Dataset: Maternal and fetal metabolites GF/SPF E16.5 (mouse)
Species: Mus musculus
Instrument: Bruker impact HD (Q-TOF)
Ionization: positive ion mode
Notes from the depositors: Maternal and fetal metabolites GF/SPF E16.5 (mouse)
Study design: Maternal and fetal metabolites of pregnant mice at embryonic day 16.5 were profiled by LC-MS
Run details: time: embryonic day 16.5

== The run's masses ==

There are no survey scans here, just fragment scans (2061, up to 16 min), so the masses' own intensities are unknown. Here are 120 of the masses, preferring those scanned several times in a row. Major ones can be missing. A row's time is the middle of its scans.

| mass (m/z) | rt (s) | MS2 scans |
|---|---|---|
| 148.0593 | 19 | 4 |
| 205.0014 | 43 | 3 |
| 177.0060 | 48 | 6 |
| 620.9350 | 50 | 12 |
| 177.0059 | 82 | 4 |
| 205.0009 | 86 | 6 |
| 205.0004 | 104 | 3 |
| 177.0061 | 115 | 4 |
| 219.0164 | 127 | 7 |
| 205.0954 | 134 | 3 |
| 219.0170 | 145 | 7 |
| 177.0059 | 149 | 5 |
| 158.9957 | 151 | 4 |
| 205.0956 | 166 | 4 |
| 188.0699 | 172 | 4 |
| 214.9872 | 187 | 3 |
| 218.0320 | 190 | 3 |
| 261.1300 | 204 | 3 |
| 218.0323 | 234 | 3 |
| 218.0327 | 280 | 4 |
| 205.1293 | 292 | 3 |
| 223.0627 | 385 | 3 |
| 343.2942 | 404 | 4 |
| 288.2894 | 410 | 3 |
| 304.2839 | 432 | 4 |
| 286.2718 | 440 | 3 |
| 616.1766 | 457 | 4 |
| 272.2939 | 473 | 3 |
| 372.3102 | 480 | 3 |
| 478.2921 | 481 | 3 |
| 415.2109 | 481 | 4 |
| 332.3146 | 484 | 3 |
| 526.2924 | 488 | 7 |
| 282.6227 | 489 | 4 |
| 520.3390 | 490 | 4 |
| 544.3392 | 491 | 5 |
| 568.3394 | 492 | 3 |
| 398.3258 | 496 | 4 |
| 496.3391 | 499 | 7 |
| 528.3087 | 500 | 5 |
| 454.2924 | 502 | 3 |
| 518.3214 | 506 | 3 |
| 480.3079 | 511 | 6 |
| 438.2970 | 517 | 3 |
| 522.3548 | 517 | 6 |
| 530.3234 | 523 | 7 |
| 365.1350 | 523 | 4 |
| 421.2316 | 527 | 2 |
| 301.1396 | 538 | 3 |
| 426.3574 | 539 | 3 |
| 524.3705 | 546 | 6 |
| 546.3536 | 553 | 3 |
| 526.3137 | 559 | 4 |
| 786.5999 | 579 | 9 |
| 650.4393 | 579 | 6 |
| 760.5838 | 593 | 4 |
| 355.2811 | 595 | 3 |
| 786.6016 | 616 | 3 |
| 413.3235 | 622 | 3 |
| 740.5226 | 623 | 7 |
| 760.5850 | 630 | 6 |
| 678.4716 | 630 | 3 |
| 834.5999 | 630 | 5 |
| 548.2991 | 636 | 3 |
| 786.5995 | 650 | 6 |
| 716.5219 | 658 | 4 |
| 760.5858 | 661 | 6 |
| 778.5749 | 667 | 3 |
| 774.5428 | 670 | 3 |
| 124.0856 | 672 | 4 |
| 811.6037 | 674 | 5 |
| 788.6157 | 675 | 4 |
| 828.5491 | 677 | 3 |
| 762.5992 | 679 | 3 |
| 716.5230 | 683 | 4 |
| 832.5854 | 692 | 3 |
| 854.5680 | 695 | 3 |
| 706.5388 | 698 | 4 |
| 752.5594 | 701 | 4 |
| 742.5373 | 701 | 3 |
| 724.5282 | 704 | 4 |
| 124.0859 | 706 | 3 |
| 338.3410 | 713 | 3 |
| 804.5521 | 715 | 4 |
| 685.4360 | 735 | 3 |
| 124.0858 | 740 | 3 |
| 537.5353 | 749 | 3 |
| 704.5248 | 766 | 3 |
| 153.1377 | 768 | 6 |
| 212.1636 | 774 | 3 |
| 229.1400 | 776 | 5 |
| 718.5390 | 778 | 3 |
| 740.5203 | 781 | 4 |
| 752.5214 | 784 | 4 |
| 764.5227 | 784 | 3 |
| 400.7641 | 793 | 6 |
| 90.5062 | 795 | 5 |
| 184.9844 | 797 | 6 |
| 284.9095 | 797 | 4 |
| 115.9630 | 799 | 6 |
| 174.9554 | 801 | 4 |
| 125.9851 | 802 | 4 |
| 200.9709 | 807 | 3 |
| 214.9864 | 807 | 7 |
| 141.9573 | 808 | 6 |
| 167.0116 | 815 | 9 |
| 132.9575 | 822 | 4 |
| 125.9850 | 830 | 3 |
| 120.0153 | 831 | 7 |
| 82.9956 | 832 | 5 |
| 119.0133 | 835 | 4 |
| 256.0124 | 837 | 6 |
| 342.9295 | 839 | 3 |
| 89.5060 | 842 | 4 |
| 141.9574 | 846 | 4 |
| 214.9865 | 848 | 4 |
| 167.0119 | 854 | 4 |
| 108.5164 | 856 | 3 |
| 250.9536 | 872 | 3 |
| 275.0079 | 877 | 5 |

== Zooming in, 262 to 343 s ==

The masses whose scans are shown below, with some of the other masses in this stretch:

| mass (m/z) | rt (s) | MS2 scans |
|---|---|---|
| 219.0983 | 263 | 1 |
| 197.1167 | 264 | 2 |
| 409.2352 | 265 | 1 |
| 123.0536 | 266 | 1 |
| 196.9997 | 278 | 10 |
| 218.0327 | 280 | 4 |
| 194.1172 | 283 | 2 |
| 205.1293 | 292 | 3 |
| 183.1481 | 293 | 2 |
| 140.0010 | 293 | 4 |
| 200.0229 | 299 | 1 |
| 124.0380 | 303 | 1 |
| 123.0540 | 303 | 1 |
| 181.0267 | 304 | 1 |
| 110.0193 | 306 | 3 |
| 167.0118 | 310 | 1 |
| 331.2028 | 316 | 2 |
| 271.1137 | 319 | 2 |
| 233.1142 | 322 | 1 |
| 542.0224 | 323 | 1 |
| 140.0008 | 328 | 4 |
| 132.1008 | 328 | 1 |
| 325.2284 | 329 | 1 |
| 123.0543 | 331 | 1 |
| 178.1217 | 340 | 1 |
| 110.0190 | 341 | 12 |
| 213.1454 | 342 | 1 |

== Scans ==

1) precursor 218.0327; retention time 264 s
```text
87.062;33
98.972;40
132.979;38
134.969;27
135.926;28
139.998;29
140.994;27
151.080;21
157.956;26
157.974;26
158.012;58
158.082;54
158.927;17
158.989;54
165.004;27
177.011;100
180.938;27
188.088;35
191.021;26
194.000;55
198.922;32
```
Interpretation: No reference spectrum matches. No formula scored well. Mass differences fit HCN to 191.021, C2H4O2 to 158.012.

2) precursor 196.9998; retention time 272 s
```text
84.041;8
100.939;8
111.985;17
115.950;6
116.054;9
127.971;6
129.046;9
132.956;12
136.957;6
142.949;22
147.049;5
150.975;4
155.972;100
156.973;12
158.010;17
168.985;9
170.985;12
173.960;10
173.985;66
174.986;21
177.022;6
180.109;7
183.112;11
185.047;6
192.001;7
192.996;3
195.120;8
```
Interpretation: Reads as inorganic or metal-containing ion.

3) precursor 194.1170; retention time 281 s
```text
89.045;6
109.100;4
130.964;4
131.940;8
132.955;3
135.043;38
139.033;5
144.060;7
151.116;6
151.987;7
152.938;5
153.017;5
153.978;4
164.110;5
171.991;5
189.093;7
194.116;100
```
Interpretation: Tentative composition C11H16NO2+.

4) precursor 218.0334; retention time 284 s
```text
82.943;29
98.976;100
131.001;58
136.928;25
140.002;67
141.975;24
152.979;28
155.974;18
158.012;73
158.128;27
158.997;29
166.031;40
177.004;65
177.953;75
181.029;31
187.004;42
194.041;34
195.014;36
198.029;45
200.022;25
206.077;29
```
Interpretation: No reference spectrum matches. No formula scored well. Mass differences fit H2O to 200.022, C2H4O2 to 158.012.

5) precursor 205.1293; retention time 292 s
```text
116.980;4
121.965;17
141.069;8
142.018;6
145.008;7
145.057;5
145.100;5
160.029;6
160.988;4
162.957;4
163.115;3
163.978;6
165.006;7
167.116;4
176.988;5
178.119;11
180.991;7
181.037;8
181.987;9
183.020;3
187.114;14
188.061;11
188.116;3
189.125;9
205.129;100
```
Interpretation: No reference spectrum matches. No formula scored well. Mass differences fit HCN to 178.119.

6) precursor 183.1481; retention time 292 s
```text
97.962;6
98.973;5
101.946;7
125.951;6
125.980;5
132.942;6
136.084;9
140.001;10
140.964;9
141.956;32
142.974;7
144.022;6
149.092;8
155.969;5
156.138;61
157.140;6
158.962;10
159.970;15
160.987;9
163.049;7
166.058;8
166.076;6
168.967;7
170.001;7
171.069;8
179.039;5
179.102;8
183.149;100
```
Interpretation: The ion is C10H19N2O+. This scan alone may not settle the call.

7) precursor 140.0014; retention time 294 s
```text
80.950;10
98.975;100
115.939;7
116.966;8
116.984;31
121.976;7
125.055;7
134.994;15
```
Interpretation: Reads as inorganic or metal-containing ion.

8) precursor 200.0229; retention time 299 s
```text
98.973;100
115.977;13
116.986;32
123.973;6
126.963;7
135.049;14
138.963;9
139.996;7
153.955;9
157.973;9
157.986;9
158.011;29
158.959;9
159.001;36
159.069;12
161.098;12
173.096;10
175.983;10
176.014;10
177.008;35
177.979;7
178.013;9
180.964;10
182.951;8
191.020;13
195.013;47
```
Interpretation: Likely calcium adduct ion: CaC6H10NO4+.

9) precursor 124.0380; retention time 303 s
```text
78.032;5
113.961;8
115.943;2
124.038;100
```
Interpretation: Tentative composition C6H6NO2+.

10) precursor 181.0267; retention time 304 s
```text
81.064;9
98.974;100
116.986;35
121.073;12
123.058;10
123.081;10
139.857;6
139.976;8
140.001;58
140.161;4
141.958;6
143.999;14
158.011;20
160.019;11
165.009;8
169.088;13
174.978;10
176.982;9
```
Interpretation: Likely calcium adduct ion: CaC6H9N2O2+.

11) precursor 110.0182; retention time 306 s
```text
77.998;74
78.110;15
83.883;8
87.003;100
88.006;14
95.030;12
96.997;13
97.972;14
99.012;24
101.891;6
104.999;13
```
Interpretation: Reads as inorganic or metal-containing ion. This scan alone may not settle the call.

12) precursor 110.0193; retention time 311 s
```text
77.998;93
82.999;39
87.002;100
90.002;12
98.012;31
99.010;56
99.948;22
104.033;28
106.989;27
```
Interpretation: Reads as inorganic or metal-containing ion. This scan alone may not settle the call.

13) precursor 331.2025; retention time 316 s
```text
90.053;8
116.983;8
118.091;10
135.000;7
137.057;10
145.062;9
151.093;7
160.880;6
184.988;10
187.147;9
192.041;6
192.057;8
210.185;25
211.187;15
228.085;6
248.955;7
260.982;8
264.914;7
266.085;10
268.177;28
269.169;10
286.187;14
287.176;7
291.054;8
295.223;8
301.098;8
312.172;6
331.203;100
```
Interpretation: Tentative composition C16H31N2O3S+. This scan alone may not settle the call.

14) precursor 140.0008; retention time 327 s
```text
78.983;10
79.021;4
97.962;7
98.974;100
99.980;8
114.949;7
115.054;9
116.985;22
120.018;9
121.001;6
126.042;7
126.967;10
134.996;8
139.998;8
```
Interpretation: Likely calcium adduct ion: CaC4H6NO2+.

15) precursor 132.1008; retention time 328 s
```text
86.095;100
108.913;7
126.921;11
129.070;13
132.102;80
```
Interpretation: Ion C6H14NO2+, likely [M+H]+ of C6H13NO2; structure open. This scan alone may not settle the call.
Ranked candidates for C6H13NO2 [M+H]+:
Leucine, CC(C)CC(N)C(=O)O, p=0.11
Isoleucine, CCC(C)C(N)C(=O)O, p=0.05
something else, p=0.84
Peak assignments:
132.102 = C6H14NO2+ precursor
86.095 = C5H12N+

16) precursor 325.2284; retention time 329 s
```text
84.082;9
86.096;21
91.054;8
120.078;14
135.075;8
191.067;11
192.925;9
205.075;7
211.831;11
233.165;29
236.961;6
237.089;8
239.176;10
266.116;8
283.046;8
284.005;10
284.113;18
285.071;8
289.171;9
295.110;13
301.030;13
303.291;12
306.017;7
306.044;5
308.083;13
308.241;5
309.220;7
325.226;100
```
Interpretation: The ion is C21H29N2O+.

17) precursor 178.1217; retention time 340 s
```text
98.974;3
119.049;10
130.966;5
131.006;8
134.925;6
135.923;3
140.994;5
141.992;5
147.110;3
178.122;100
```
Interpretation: Tentative composition C11H16NO+. This scan alone may not settle the call.

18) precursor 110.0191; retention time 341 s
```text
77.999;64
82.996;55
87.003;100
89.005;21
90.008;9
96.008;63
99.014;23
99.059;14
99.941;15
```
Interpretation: Reads as inorganic or metal-containing ion. This scan alone may not settle the call.

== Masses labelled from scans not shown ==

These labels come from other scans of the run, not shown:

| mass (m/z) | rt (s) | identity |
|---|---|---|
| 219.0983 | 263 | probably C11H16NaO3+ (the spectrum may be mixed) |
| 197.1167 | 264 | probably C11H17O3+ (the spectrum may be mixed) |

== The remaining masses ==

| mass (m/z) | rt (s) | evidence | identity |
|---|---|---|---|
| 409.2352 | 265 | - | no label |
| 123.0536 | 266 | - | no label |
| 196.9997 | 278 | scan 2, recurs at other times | probably an inorganic or metal-containing ion (perhaps background, or a peak's tail) |
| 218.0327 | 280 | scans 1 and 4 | no label |
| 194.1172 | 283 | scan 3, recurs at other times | tentatively C11H16NO2+ (perhaps background, or a peak's tail) |
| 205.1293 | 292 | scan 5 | no label |
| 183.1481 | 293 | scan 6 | probably C10H19N2O+ |
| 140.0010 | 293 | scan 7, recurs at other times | probably an inorganic or metal-containing ion (perhaps background, or a peak's tail) |
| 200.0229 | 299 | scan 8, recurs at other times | probably a calcium adduct ion (perhaps background, or a peak's tail) |
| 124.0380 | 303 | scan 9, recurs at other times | tentatively C6H6NO2+ (perhaps background, or a peak's tail) |
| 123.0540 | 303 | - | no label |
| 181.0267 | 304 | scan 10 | probably a calcium adduct ion |
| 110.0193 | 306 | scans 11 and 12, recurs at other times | probably an inorganic or metal-containing ion (perhaps background, or a peak's tail) |
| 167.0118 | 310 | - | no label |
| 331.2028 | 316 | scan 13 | tentatively C16H31N2O3S+ |
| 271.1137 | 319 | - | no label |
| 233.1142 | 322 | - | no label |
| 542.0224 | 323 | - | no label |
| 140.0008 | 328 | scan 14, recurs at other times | probably a calcium adduct ion (perhaps background, or a peak's tail) |
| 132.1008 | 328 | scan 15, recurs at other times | probably C6H13NO2 [M+H]+ (perhaps background, or a peak's tail) |
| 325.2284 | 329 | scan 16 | probably C21H29N2O+ |
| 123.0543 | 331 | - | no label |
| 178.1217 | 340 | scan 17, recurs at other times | tentatively C11H16NO+ (perhaps background, or a peak's tail) |
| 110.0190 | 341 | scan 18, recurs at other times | probably an inorganic or metal-containing ion (perhaps background, or a peak's tail) |
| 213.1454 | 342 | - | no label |